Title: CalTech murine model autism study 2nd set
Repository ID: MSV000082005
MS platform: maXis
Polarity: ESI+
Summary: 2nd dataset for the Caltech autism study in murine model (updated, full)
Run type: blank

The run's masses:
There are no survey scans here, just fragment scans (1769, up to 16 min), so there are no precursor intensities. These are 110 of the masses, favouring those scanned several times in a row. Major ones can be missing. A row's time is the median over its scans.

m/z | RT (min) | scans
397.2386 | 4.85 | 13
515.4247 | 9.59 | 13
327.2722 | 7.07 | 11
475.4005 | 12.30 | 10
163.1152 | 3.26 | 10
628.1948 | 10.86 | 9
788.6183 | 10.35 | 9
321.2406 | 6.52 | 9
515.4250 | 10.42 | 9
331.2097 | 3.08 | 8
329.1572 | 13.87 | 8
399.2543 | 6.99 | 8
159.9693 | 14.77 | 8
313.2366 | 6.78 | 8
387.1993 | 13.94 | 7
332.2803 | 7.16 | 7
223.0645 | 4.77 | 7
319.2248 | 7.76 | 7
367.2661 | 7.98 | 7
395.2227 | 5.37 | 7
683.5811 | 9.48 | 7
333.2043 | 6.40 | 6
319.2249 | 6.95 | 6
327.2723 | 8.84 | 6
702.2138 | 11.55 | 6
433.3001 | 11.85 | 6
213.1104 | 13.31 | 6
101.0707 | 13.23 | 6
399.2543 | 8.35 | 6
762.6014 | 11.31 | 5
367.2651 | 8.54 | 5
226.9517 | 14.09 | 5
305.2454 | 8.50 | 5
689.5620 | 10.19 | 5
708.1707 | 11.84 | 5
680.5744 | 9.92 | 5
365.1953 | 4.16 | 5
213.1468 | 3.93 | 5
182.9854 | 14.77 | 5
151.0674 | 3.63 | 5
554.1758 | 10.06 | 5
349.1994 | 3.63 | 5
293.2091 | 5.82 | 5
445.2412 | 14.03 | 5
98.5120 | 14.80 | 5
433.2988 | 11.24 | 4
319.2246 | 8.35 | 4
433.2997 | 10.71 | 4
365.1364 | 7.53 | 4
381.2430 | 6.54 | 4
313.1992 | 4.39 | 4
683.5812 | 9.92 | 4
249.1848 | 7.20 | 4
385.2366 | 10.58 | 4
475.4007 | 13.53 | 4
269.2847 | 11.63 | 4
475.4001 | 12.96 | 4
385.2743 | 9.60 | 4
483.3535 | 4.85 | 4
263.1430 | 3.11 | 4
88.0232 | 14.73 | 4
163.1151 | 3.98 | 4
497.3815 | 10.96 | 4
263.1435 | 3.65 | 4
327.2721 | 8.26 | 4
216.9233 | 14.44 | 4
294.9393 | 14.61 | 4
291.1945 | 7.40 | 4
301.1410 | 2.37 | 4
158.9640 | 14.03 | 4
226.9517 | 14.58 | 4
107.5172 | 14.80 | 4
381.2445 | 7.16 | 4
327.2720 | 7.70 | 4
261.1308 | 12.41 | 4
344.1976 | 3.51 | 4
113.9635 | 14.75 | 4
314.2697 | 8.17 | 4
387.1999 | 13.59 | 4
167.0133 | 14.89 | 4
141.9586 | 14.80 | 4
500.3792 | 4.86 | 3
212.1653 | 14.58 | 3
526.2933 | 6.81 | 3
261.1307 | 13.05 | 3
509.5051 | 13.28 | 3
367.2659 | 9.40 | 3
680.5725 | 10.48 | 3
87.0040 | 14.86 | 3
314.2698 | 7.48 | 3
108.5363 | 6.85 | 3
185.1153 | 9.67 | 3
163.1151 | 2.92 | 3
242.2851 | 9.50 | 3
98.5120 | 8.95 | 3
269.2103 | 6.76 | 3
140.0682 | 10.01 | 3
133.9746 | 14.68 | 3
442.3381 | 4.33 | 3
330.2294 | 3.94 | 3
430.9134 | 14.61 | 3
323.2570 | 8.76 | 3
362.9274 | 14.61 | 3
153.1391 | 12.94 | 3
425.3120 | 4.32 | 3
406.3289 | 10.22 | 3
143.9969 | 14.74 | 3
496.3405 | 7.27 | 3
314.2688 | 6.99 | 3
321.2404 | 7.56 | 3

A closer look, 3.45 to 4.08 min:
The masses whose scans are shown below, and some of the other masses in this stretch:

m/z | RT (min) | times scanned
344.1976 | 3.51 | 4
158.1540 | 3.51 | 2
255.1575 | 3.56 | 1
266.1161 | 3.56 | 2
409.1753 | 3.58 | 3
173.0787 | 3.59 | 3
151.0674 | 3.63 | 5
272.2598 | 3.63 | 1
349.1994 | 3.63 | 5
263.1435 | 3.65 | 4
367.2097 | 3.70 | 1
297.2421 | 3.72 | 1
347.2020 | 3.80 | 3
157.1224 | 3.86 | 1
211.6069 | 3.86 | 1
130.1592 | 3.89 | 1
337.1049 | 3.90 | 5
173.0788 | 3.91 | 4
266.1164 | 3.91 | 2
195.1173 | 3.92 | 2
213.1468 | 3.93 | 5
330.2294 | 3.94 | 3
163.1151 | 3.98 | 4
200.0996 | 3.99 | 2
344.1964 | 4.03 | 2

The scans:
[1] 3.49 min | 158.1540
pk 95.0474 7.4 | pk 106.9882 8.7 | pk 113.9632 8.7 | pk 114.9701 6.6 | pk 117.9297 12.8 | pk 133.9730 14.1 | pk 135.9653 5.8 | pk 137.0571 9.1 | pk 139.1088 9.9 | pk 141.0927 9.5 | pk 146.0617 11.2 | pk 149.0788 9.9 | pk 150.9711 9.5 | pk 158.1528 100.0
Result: Ion formula probably C9H20NO+.

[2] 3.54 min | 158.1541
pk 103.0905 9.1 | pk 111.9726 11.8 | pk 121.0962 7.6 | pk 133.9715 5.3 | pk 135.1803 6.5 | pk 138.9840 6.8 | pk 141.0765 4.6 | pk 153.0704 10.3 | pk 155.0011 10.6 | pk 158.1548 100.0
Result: Ion formula probably C9H20NO+.

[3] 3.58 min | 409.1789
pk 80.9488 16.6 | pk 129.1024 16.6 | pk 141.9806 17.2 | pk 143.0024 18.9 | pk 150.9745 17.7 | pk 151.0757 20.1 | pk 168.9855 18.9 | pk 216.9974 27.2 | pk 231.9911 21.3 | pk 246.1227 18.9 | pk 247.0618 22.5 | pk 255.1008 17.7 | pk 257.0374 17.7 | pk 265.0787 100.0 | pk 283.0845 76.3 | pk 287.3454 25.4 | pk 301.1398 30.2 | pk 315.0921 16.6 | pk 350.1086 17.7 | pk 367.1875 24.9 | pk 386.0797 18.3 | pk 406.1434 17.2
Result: Ion formula probably C21H22FN6O2+.

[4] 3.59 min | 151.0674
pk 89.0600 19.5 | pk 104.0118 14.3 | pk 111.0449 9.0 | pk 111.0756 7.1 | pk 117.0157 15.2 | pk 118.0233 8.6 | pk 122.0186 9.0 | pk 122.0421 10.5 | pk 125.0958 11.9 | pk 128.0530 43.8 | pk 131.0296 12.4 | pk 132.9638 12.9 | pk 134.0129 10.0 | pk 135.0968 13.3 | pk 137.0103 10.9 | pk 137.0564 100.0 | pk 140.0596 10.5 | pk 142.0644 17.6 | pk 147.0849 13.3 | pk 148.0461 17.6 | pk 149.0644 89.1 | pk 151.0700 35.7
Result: Fragments with one fitting formula: 89.0600 C4H9O2+. Possible markers: 89.0600 (polyethylene glycol unit).

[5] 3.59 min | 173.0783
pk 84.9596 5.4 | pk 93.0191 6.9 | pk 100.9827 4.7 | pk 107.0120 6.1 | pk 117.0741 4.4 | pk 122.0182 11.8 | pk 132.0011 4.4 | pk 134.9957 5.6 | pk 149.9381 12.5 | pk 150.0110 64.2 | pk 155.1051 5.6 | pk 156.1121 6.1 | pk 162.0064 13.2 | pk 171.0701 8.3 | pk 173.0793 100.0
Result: Ion formula probably C6H14NaO4+. This spectrum alone may not be enough to confirm it. Some main peaks are unassigned, so the spectrum may be mixed.

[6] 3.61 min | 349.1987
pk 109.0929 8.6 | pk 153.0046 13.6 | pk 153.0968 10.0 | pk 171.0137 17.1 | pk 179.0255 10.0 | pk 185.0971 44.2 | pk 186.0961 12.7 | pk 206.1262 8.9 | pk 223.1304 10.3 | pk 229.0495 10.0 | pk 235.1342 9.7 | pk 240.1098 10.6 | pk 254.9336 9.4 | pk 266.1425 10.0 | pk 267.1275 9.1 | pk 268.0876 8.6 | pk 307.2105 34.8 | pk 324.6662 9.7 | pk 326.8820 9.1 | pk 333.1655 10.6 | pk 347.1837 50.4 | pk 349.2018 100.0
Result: Not annotated.

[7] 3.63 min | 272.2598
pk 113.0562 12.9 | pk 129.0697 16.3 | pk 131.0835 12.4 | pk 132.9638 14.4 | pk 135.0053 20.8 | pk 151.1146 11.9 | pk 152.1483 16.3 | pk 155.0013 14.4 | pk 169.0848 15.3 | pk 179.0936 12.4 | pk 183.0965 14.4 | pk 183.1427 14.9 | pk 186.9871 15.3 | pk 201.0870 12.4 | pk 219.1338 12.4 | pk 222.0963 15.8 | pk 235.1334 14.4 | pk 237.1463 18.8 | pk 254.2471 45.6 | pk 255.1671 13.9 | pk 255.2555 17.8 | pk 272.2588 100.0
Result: Ion formula probably C16H34NO2+. Some main peaks are unassigned, so the spectrum may be mixed.

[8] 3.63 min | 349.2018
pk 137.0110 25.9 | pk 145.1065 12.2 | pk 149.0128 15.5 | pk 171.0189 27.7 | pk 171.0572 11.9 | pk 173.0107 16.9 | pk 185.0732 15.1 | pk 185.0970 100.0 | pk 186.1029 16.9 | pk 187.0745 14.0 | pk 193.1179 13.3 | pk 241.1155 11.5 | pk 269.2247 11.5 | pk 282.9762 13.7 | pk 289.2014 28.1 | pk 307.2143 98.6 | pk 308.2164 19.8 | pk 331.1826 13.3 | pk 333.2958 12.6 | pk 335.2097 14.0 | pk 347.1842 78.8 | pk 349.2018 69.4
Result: Ion formula probably C20H29O5+. Some main peaks are unassigned, so the spectrum may be mixed.

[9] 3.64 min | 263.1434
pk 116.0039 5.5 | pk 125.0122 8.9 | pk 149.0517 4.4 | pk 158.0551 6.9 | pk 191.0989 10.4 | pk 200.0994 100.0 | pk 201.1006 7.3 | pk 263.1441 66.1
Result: Ranked ion formulas (unconfirmed): C11H23N2O3S+ 0.23.

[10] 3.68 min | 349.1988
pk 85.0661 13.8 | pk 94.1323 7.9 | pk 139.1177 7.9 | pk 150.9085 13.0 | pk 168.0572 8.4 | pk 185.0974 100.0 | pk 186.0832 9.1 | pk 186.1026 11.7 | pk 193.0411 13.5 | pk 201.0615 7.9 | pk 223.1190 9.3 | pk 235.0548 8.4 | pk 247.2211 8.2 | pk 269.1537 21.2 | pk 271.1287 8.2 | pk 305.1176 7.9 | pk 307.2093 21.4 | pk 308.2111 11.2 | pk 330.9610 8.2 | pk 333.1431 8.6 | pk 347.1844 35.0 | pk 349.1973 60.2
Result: Fragments with one fitting formula: 85.0661 C5H9O+. Ranked ion formulas (unconfirmed): C15H29N2O7+ 0.15.

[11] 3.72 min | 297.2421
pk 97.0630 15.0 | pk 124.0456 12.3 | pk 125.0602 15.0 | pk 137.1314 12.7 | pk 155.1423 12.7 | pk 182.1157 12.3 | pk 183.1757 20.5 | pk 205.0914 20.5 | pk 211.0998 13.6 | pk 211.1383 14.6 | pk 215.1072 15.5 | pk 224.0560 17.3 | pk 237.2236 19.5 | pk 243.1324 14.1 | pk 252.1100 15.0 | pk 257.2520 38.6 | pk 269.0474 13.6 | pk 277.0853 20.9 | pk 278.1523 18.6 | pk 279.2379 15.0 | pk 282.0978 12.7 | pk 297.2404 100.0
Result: Ion formula probably C18H33O3+. Some main peaks are unassigned, so the spectrum may be mixed.

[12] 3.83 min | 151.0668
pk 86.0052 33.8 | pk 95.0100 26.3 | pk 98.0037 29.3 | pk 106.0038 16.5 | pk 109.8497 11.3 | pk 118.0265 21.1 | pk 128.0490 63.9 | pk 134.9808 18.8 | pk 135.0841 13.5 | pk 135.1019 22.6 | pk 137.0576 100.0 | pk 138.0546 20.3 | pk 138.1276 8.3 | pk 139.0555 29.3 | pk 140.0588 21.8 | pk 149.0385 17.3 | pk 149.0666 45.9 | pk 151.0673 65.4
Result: No annotation.

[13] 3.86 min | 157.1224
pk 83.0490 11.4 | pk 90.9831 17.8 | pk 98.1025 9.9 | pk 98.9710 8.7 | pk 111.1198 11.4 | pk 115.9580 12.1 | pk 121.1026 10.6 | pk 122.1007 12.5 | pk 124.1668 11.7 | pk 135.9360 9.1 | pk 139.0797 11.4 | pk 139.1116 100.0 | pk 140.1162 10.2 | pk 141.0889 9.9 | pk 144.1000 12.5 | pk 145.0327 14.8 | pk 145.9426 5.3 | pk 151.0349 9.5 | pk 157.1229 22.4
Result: Likely formula C9H16O2 ([M+H]+, ion C9H17O2+). Estimated probability 0.92.
Peak formulas, by exact mass: m/z 83.0490 C5H7O+ (loss of C4H10O) | m/z 121.1026 C9H13+ (loss of 2 H2O) | m/z 139.1116 C9H15O+ (loss of H2O) | m/z 157.1229 precursor
Structure candidates for C9H16O2 [M+H]+, most likely first: Delta-nonalactone, CCCCC1CCCC(=O)O1 (39%) | 2-hydroxy-3,3,5-trimethylcyclohexan-1-one, CC1CC(=O)C(O)C(C)(C)C1 (3%) | other (58%)

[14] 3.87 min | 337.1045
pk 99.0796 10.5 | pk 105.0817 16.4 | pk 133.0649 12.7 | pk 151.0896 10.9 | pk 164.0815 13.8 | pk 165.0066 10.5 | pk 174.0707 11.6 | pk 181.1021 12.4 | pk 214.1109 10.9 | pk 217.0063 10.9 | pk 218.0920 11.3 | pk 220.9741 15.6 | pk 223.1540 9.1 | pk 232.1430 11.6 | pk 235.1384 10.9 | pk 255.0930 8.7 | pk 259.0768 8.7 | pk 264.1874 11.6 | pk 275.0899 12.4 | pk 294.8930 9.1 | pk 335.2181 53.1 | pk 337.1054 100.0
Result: Ion formula probably C20H17O5+. This scan alone may not settle the call.

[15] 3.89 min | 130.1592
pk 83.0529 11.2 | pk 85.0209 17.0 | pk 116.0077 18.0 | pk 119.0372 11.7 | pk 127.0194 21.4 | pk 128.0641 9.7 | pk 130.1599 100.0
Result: Ion formula probably C8H20N+.

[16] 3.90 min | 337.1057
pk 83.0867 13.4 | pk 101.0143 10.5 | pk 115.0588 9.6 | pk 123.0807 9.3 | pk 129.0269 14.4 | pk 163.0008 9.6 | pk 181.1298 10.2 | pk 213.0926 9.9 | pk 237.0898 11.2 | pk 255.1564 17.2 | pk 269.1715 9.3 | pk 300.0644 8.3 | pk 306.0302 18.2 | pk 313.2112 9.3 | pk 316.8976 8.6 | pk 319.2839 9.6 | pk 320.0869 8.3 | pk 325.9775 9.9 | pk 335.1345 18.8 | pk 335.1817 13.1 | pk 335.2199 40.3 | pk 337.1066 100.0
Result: Ion formula probably C20H17O5+. This scan alone may not settle the call.

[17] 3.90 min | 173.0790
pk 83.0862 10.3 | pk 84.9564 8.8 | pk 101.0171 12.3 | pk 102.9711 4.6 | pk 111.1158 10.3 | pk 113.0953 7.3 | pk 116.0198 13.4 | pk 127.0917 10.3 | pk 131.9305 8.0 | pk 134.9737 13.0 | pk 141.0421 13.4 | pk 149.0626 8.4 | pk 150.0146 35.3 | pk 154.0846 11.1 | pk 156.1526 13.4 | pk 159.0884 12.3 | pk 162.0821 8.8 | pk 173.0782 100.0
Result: Not annotated.

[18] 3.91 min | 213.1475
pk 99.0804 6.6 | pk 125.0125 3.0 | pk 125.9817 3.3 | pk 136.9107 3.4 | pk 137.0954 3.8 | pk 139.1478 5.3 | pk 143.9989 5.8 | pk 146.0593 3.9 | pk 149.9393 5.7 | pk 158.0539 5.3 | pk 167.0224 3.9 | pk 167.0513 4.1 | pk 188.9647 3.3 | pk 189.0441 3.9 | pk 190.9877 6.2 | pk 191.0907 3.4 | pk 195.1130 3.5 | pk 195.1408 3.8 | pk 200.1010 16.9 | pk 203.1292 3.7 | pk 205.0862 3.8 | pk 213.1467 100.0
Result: Losses from the precursor: C2H2O3 to 139.1478. Fragments with one fitting formula: 139.1478 C10H19+.

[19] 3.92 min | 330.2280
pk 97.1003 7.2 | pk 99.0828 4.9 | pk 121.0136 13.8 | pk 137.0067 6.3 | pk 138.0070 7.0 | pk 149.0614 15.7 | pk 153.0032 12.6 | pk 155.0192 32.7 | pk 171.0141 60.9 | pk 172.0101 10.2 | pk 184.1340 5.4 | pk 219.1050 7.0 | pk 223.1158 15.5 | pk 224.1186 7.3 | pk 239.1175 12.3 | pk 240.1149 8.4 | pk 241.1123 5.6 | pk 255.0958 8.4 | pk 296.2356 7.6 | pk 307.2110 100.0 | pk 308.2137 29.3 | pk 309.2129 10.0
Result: Ion formula probably C17H32NO5+. Some main peaks are unassigned, so the spectrum may be mixed.

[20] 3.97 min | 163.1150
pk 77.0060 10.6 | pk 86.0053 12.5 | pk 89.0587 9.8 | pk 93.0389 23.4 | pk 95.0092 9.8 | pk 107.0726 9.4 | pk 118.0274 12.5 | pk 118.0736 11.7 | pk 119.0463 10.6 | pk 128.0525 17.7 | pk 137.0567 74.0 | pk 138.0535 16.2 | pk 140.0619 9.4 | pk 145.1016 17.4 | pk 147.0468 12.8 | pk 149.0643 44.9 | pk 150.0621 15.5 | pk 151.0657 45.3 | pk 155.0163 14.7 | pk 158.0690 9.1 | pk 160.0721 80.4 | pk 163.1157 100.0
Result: No confident match or formula.

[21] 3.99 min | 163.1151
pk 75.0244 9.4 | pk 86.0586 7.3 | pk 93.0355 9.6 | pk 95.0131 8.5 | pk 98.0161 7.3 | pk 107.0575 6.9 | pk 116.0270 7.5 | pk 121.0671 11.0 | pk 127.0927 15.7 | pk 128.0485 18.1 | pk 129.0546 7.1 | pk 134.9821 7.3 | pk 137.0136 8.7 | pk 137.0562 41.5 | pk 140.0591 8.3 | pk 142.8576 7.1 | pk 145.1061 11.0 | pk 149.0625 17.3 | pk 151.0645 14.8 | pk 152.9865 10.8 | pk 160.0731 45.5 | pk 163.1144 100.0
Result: Ion formula probably C8H19OS+. This spectrum alone may not be enough to confirm it.

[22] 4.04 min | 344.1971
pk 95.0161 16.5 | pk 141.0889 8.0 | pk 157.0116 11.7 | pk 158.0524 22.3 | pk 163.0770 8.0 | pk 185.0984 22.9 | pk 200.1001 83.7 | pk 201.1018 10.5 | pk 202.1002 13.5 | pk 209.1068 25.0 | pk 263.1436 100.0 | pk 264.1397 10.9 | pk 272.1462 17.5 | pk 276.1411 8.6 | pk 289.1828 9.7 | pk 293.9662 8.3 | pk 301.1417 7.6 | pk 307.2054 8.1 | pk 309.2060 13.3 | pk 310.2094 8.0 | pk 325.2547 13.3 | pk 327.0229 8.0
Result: Unknown.

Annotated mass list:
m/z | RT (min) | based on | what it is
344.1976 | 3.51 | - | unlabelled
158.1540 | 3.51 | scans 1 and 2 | tentatively C9H20NO+
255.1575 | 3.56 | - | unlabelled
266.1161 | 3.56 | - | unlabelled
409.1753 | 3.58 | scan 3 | tentatively C21H22FN6O2+
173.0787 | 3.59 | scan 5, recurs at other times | tentatively C6H14NaO4+ (the spectrum may be mixed) (perhaps background, or a peak's tail)
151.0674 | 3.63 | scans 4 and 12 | unlabelled
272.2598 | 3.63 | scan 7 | tentatively C16H34NO2+ (the spectrum may be mixed)
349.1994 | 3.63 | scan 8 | tentatively C20H29O5+ (the spectrum may be mixed)
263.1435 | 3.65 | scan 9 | unlabelled
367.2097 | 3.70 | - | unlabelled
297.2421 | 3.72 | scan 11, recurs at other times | tentatively C18H33O3+ (the spectrum may be mixed) (perhaps background, or a peak's tail)
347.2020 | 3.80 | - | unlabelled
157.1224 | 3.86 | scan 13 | probably C9H16O2 [M+H]+
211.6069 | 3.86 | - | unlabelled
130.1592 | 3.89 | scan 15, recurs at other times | tentatively C8H20N+ (perhaps background, or a peak's tail)
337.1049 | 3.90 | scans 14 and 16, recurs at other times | tentatively C20H17O5+ (perhaps background, or a peak's tail)
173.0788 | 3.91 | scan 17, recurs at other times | unlabelled (perhaps background, or a peak's tail)
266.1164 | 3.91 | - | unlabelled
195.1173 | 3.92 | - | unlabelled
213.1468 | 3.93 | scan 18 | unlabelled
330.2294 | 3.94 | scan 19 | tentatively C17H32NO5+ (the spectrum may be mixed)
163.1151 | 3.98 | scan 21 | tentatively C8H19OS+
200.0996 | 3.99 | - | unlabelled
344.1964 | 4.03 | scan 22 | unlabelled